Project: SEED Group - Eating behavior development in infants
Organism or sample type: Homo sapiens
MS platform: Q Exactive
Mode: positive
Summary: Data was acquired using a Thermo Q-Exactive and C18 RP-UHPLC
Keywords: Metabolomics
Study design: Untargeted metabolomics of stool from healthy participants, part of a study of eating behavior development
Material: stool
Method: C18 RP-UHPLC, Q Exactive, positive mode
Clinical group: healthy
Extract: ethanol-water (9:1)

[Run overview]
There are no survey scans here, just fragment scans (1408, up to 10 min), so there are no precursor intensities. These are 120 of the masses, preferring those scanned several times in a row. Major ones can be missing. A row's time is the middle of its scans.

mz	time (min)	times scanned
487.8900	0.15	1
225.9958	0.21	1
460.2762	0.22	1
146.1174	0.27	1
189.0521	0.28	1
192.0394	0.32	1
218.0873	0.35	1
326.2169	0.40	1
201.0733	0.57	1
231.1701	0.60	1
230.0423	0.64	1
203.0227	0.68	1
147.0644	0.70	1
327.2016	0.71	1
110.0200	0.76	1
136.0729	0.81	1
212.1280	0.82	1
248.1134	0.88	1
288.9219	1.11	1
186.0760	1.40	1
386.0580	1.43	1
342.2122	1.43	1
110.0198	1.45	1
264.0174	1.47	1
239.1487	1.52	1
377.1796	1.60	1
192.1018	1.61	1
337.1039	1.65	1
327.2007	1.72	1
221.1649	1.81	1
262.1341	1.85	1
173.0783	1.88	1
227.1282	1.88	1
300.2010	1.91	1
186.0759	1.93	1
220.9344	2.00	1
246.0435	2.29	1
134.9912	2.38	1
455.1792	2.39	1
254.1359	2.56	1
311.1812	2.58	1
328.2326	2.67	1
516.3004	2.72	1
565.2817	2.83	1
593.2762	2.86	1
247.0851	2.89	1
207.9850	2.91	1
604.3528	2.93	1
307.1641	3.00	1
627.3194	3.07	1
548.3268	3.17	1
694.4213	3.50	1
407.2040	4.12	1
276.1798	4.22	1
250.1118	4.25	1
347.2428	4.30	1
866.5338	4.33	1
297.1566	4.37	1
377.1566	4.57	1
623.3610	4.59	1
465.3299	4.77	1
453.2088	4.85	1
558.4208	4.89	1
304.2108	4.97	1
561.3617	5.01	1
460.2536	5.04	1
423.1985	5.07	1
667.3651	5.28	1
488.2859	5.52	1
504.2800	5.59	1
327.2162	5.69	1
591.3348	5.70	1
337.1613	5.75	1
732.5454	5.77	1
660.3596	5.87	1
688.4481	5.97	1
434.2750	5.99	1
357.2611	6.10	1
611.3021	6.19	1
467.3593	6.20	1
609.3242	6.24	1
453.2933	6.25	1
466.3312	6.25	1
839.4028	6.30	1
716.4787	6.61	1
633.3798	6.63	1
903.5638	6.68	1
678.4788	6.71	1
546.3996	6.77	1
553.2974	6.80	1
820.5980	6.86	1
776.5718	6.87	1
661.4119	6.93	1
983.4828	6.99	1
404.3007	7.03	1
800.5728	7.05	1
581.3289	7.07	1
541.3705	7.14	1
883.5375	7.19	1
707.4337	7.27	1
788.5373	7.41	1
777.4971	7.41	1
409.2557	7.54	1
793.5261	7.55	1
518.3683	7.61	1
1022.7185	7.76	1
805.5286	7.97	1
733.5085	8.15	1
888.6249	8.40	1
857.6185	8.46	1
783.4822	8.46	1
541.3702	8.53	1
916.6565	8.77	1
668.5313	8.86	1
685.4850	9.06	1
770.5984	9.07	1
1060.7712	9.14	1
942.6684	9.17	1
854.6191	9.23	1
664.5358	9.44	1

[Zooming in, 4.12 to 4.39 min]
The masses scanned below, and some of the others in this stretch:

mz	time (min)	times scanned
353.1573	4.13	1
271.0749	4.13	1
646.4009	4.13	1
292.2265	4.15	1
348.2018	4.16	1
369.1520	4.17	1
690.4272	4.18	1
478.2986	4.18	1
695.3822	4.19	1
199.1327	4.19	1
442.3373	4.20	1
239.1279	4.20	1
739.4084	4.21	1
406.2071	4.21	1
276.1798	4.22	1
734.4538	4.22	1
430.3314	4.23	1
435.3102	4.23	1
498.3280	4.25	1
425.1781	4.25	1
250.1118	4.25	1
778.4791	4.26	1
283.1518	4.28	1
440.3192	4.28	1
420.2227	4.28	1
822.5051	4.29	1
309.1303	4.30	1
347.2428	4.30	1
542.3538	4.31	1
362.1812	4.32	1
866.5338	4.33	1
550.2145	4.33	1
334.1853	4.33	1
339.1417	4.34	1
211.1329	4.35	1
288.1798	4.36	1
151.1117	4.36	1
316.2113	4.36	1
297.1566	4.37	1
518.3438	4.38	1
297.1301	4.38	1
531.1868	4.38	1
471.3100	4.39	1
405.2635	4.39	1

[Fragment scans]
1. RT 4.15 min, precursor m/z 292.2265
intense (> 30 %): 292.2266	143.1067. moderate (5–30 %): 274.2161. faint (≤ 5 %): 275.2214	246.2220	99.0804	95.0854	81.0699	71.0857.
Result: The ion is C18H30NO2+. Estimated probability 0.99.
Peaks: 292.2266 C18H30NO2+ precursor; 274.2161 C18H28NO+ loss of H2O; 143.1067 C8H15O2+ loss of C10H15N; 71.0857 C5H11+

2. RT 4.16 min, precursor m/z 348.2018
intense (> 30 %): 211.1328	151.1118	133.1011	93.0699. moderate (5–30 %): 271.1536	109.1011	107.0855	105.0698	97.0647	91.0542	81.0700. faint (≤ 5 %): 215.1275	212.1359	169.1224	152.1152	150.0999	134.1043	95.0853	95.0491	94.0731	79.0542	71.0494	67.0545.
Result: Likely formula C16H26O7 ([M+NH4]+, ion C16H30NO7+). Estimated probability 1.00.
Peaks: 271.1536 C14H23O5+ loss of C2H7NO2; 211.1328 C12H19O3+ loss of C4H11NO4; 151.1118 C10H15O+ loss of C6H15NO6; 109.1011 C8H13+; 107.0855 C8H11+; 105.0698 C8H9+; 97.0647 C6H9O+; 93.0699 C7H9+; 91.0542 C7H7+; 81.0700 C6H9+

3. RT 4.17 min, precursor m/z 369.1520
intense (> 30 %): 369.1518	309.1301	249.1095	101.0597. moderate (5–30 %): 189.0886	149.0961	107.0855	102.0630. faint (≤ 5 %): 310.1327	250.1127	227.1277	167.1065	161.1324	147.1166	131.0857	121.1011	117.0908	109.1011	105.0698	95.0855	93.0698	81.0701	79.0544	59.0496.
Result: Likely formula C16H26O8 ([M+Na]+, ion C16H26NaO8+). Estimated probability 0.97.
Peaks: 369.1518 C16H26NaO8+ precursor; 309.1301 C14H22NaO6+ loss of C2H4O2; 249.1095 C12H18NaO4+ loss of C4H8O4; 189.0886 C10H14NaO2+ loss of C6H12O6; 167.1065 C10H15O2+; 149.0961 C10H13O+; 121.1011 C9H13+; 107.0855 C8H11+; 101.0597 C5H9O2+; 59.0496 C3H7O+

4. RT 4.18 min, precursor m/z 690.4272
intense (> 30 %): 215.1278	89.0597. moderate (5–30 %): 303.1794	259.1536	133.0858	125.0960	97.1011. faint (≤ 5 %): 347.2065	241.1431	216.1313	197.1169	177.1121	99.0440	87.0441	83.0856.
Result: Likely formula C31H60O15 ([M+NH4]+, ion C31H64NO15+). Estimated probability 0.97.
Peaks: 303.1794 C15H27O6+; 259.1536 C13H23O5+; 215.1278 C11H19O4+; 125.0960 C8H13O+; 97.1011 C7H13+; 89.0597 C4H9O2+
Chance of each structure for C31H60O15 [M+NH4]+: O=C(O)CCCCCCCC(=O)OCCOCCOCCOCCOCCOCCOCCOCCOCCOCCOCCO (in silico): 20%; something else: 80%

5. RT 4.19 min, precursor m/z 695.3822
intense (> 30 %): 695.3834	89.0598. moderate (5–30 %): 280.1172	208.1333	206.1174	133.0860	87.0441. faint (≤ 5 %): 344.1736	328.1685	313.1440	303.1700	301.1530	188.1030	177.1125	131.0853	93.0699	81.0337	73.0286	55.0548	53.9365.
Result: Comes out with scan 4, and the two masses fit one molecule, C31H60O15, as [M+NH4]+ there and [M+Na]+ here. That would make the ion C31H60NaO15+.
Peaks: 695.3834 C31H60NaO15+ precursor; 313.1440 C19H21O4+; 177.1125 C8H17O4+; 131.0853 C10H11+; 93.0699 C7H9+; 89.0598 C4H9O2+; 87.0441 C4H7O2+; 81.0337 C5H5O+; 73.0286 C3H5O2+; 55.0548 C4H7+

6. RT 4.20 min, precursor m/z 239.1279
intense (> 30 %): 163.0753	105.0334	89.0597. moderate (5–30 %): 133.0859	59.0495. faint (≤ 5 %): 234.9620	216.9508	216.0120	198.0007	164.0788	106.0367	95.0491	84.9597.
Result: Likely formula C13H18O4 ([M+H]+, ion C13H19O4+). Estimated probability 0.96.
Peaks: 163.0753 C10H11O2+ loss of C3H8O2; 105.0334 C7H5O+ loss of C6H14O3; 89.0597 C4H9O2+ loss of C9H10O2; 59.0495 C3H7O+ loss of C10H12O3
Chance of each structure for C13H18O4 [M+H]+: 2-[2-(2-methoxyethoxy)ethoxy]-1-phenylethanone, COCCOCCOCC(=O)c1ccccc1: 14%; 1-(2-hydroxypropoxy)propan-2-yl benzoate, CC(O)COCC(C)OC(=O)c1ccccc1: 9%; something else: 77%

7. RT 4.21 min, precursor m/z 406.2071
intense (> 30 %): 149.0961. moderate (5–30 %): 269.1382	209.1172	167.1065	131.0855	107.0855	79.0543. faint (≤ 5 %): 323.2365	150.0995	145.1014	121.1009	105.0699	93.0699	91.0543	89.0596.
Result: Likely formula C18H28O9 ([M+NH4]+, ion C18H32NO9+). Estimated probability 0.99.
Peaks: 269.1382 C14H21O5+ loss of C4H11NO4; 209.1172 C12H17O3+ loss of C6H15NO6; 167.1065 C10H15O2+; 149.0961 C10H13O+; 131.0855 C10H11+; 107.0855 C8H11+; 79.0543 C6H7+
Chance of each structure for C18H28O9 [M+NH4]+: CC(=O)OCC(OC(C)=O)C1(C)CCC(C(C)(COC(C)=O)OC(C)=O)O1: 11%; something else: 89%

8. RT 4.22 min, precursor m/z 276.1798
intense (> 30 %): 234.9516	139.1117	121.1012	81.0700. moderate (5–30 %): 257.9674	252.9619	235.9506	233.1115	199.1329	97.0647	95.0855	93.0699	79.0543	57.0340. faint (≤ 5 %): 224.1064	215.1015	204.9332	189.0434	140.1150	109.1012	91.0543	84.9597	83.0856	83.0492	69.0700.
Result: Likely formula C13H22O5 ([M+NH4]+, ion C13H26NO5+). Estimated probability 0.96.
Peaks: 199.1329 C11H19O3+ loss of C2H7NO2; 139.1117 C9H15O+ loss of C4H11NO4; 121.1012 C9H13+; 97.0647 C6H9O+ loss of C7H17NO4; 95.0855 C7H11+ loss of C6H15NO5; 93.0699 C7H9+; 83.0492 C5H7O+ loss of C8H19NO4; 81.0700 C6H9+ loss of C7H17NO5; 79.0543 C6H7+; 69.0700 C5H9+; 57.0340 C3H5O+

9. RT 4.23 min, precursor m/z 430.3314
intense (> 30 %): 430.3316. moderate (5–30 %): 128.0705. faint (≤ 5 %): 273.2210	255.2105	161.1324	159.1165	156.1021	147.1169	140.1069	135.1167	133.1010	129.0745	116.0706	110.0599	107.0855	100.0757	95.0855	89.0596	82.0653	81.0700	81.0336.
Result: The ion is C27H44NO3+. Estimated probability 1.00.
Peaks: 430.3316 C27H44NO3+ precursor; 273.2210 C19H29O+ loss of C8H15NO2; 255.2105 C19H27+ loss of C8H17NO3; 161.1324 C12H17+; 156.1021 C8H14NO2+; 140.1069 C8H14NO+; 128.0705 C6H10NO2+; 100.0757 C5H10NO+; 81.0336 C5H5O+

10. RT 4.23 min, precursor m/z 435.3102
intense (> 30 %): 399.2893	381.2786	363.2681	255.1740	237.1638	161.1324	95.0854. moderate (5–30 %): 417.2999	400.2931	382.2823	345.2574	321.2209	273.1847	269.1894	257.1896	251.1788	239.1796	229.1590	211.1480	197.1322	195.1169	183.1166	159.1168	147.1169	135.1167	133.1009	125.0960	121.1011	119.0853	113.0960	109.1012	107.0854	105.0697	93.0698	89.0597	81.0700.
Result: The ion is C26H43O5+. Estimated probability 0.95.
Peaks: 417.2999 C26H41O4+ loss of H2O; 399.2893 C26H39O3+ loss of 2 H2O; 381.2786 C26H37O2+ loss of 3 H2O; 363.2681 C26H35O+; 345.2574 C26H33+; 321.2209 C23H29O+; 273.1847 C18H25O2+ loss of C8H18O3; 257.1896 C18H25O+ loss of C8H18O4; 239.1796 C18H23+; 237.1638 C18H21+; 229.1590 C16H21O+; 211.1480 C16H19+; 197.1322 C15H17+; 195.1169 C15H15+; 183.1166 C14H15+; 161.1324 C12H17+; 159.1168 C12H15+; 147.1169 C11H15+; 135.1167 C10H15+; 125.0960 C8H13O+; 121.1011 C9H13+; 119.0853 C9H11+; 113.0960 C7H13O+; 109.1012 C8H13+; 107.0854 C8H11+; 105.0697 C8H9+; 95.0854 C7H11+; 93.0698 C7H9+; 81.0700 C6H9+

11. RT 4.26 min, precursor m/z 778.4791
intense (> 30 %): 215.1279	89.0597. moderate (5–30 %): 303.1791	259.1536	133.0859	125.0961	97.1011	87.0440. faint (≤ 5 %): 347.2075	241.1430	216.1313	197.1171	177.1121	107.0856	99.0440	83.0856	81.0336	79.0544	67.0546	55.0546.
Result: Likely formula C35H68O17 ([M+NH4]+, ion C35H72NO17+). Estimated probability 0.98.
Peaks: 347.2075 C17H31O7+; 259.1536 C13H23O5+; 215.1279 C11H19O4+; 177.1121 C8H17O4+; 125.0961 C8H13O+; 97.1011 C7H13+; 89.0597 C4H9O2+; 87.0440 C4H7O2+
Chance of each structure for C35H68O17 [M+NH4]+: O=C(O)CCCCCCCC(=O)OCCOCCOCCOCCOCCOCCOCCOCCOCCOCCOCCOCCOCCO (in silico): 22%; something else: 78%

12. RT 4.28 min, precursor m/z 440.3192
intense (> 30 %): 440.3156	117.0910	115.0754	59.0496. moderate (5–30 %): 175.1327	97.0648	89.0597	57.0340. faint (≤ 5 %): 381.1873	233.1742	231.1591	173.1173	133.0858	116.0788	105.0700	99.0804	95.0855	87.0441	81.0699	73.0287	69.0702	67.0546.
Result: Likely formula C21H42O8 ([M+NH4]+, ion C21H46NO8+). Estimated probability 0.99. Likely class: Organooxygen compounds.
Peaks: 175.1327 C9H19O3+; 173.1173 C9H17O3+; 117.0910 C6H13O2+; 115.0754 C6H11O2+; 99.0804 C6H11O+; 97.0648 C6H9O+; 89.0597 C4H9O2+; 69.0702 C5H9+; 59.0496 C3H7O+; 57.0340 C3H5O+
Chance of each structure for C21H42O8 [M+NH4]+: CC(O)COC(C)COC(C)COC(C)COC(C)COC(C)COCC1CO1 (in silico): 10%; CC(=O)COC(C)COC(C)COC(C)COC(C)COC(C)COC(C)CO (in silico): 3%; something else: 87%

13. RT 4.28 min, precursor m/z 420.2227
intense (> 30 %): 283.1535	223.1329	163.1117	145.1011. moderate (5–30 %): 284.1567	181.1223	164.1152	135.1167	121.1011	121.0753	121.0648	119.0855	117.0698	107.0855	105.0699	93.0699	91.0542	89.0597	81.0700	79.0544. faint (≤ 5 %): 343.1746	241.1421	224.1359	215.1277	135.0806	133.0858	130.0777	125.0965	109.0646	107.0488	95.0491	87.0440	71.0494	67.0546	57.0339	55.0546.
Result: Likely formula C19H30O9 ([M+NH4]+, ion C19H34NO9+). Estimated probability 0.99.
Peaks: 283.1535 C15H23O5+ loss of C4H11NO4; 223.1329 C13H19O3+ loss of C6H15NO6; 215.1277 C11H19O4+; 181.1223 C11H17O2+; 163.1117 C11H15O+; 145.1011 C11H13+; 135.1167 C10H15+; 121.1011 C9H13+; 121.0648 C8H9O+; 119.0855 C9H11+; 117.0698 C9H9+; 107.0855 C8H11+; 105.0699 C8H9+; 93.0699 C7H9+; 91.0542 C7H7+; 89.0597 C4H9O2+; 81.0700 C6H9+; 79.0544 C6H7+
Chance of each structure for C19H30O9 [M+NH4]+: CC(=O)OCC(OC(C)=O)C(OC(C)=O)C1OC(C)(C)CC(OC(C)=O)C1C: 7%; CCC(OC(C)=O)C(C)C1OC(OC(C)=O)(C(=O)OC)CC(OC(C)=O)C1C: 3%; something else: 90%

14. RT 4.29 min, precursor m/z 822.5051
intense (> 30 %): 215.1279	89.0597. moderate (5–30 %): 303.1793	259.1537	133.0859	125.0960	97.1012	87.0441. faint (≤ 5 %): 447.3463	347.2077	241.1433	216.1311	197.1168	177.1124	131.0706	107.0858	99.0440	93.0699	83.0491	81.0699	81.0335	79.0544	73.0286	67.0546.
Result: Likely formula C37H72O18 ([M+NH4]+, ion C37H76NO18+). Estimated probability 0.94.
Peaks: 303.1793 C15H27O6+; 259.1537 C13H23O5+; 241.1433 C13H21O4+; 215.1279 C11H19O4+; 177.1124 C8H17O4+; 125.0960 C8H13O+; 97.1012 C7H13+; 89.0597 C4H9O2+; 87.0441 C4H7O2+
Chance of each structure for C37H72O18 [M+NH4]+: O=C(O)CCCCCCCC(=O)OCCOCCOCCOCCOCCOCCOCCOCCOCCOCCOCCOCCOCCOCCO (in silico): 17%; something else: 83%

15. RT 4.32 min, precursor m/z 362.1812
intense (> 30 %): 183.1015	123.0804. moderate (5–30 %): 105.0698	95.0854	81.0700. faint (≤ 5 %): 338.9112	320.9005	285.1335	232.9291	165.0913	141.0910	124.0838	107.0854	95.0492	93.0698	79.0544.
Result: Likely formula C16H24O8 ([M+NH4]+, ion C16H28NO8+). Estimated probability 0.99.
Peaks: 183.1015 C10H15O3+ loss of C6H13NO5; 165.0913 C10H13O2+ loss of C6H15NO6; 123.0804 C8H11O+; 105.0698 C8H9+; 95.0854 C7H11+; 95.0492 C6H7O+; 81.0700 C6H9+; 79.0544 C6H7+

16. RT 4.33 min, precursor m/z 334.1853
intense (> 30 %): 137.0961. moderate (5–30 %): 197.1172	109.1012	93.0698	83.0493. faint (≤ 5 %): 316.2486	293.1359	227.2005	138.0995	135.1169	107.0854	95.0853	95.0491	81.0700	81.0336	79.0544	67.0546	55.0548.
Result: Likely formula C15H24O7 ([M+NH4]+, ion C15H28NO7+). Estimated probability 0.99.
Peaks: 197.1172 C11H17O3+ loss of C4H11NO4; 137.0961 C9H13O+ loss of C6H15NO6; 109.1012 C8H13+; 93.0698 C7H9+; 83.0493 C5H7O+; 67.0546 C5H7+
Chance of each structure for C15H24O7 [M+NH4]+: (3,4-diacetyloxy-6-propan-2-yloxan-2-yl)methyl acetate, CC(=O)OCC1OC(C(C)C)CC(OC(C)=O)C1OC(C)=O: 12%; CC(=O)OC1OC(C(C)C)C(C)C(OC(C)=O)C1OC(C)=O: 10%; CC(=O)OC1C(C)OC(C(C)C)C(OC(C)=O)C1OC(C)=O: 7%; [(3R,4S,5S,6S)-4,5-diacetyloxy-6-butyloxan-3-yl] acetate, CCCCC1OCC(OC(C)=O)C(OC(C)=O)C1OC(C)=O: 5%; something else: 66%

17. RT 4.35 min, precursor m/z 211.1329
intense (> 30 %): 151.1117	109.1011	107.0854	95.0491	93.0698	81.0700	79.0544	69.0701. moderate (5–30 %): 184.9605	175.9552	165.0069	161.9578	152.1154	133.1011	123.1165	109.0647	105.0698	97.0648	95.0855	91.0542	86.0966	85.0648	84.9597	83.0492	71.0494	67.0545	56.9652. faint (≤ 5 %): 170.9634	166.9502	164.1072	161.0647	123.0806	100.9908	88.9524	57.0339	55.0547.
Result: The ion is C12H19O3+. Estimated probability 1.00.
Peaks: 151.1117 C10H15O+ loss of C2H4O2; 123.1165 C9H15+ loss of C3H4O3; 123.0806 C8H11O+ loss of C4H8O2; 109.1011 C8H13+ loss of C4H6O3; 109.0647 C7H9O+ loss of C5H10O2; 107.0854 C8H11+ loss of C4H8O3; 105.0698 C8H9+ loss of C4H10O3; 97.0648 C6H9O+ loss of C6H10O2; 95.0855 C7H11+ loss of C5H8O3; 95.0491 C6H7O+ loss of C6H12O2; 93.0698 C7H9+ loss of C5H10O3; 91.0542 C7H7+ loss of C5H12O3; 85.0648 C5H9O+ loss of C7H10O2; 83.0492 C5H7O+ loss of C7H12O2; 81.0700 C6H9+ loss of C6H10O3; 79.0544 C6H7+ loss of C6H12O3; 71.0494 C4H7O+ loss of C8H12O2; 69.0701 C5H9+ loss of C7H10O3; 67.0545 C5H7+ loss of C7H12O3; 57.0339 C3H5O+ loss of C9H14O2; 55.0547 C4H7+ loss of C8H12O3

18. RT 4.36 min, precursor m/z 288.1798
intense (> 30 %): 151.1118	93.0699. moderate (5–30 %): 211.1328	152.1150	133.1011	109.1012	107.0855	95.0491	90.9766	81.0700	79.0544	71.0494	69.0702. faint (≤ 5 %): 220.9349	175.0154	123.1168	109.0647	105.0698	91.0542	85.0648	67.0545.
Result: Likely formula C14H22O5 ([M+NH4]+, ion C14H26NO5+). Estimated probability 0.95.
Peaks: 211.1328 C12H19O3+ loss of C2H7NO2; 151.1118 C10H15O+ loss of C4H11NO4; 109.1012 C8H13+ loss of C6H13NO5; 107.0855 C8H11+ loss of C6H15NO5; 95.0491 C6H7O+ loss of C8H19NO4; 93.0699 C7H9+ loss of C7H17NO5; 81.0700 C6H9+; 79.0544 C6H7+; 71.0494 C4H7O+; 69.0702 C5H9+

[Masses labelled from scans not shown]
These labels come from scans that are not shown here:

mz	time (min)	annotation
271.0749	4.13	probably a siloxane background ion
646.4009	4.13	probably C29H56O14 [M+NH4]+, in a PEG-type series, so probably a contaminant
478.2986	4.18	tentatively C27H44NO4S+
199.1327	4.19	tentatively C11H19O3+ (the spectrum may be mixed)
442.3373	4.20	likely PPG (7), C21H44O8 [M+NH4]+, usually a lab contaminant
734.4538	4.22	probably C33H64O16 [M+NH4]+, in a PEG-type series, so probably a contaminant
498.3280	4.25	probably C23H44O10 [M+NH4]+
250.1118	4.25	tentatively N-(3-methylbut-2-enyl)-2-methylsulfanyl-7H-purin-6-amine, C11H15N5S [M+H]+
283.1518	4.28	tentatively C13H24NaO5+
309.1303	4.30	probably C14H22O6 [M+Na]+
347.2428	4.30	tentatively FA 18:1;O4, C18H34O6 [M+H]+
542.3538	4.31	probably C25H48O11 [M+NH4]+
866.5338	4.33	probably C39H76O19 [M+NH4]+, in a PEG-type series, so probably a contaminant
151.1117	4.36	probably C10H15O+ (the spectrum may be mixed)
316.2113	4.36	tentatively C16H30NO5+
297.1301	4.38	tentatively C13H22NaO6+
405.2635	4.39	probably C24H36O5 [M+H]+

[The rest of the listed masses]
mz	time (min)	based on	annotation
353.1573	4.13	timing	probably [M+Na]+ of the molecule that gives 348.2018 (C16H26O7)
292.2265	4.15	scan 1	C18H30NO2+
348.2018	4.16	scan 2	probably C16H26O7 [M+NH4]+
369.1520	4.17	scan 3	probably C16H26O8 [M+Na]+
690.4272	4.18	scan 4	probably C31H60O15 [M+NH4]+, in a PEG-type series, so probably a contaminant
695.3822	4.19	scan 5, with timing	probably [M+Na]+ of the molecule that gives 690.4272 (C31H60O15), in a PEG-type series, so probably a contaminant
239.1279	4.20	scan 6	probably C13H18O4 [M+H]+
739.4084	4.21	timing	probably [M+Na]+ of the molecule that gives 734.4538 (C33H64O16), in a PEG-type series, so probably a contaminant
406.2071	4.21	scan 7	probably C18H28O9 [M+NH4]+
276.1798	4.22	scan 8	probably C13H22O5 [M+NH4]+
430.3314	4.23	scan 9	C27H44NO3+
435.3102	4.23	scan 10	C26H43O5+
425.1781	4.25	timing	probably [M+Na]+ of the molecule that gives 420.2227 (C19H30O9)
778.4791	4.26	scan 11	probably C35H68O17 [M+NH4]+, in a PEG-type series, so probably a contaminant
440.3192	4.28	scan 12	probably C21H42O8 [M+NH4]+
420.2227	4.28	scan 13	probably C19H30O9 [M+NH4]+
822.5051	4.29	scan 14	probably C37H72O18 [M+NH4]+, in a PEG-type series, so probably a contaminant
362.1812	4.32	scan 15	probably C16H24O8 [M+NH4]+
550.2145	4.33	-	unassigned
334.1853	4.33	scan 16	probably C15H24O7 [M+NH4]+
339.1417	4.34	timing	probably [M+Na]+ of the molecule that gives 334.1853 (C15H24O7)
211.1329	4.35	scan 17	C12H19O3+
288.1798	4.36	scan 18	probably C14H22O5 [M+NH4]+
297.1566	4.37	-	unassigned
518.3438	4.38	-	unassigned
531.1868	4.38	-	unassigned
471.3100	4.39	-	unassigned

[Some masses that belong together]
- At 4.16 min, 2 masses probably come from one molecule, C16H26O7: 348.2018 [M+NH4]+ and 353.1573 [M+Na]+.
- At 4.18 min, 2 masses probably come from one molecule, C31H60O15, in a PEG-type series, so probably a contaminant: 690.4272 [M+NH4]+ and 695.3822 [M+Na]+.
- At 4.22 min, 2 masses probably come from one molecule, C33H64O16, in a PEG-type series, so probably a contaminant: 734.4538 [M+NH4]+ and 739.4084 [M+Na]+.
- At 4.28 min, 2 masses probably come from one molecule, C19H30O9: 420.2227 [M+NH4]+ and 425.1781 [M+Na]+.
- At 4.33 min, 2 masses probably come from one molecule, C15H24O7: 334.1853 [M+NH4]+ and 339.1417 [M+Na]+.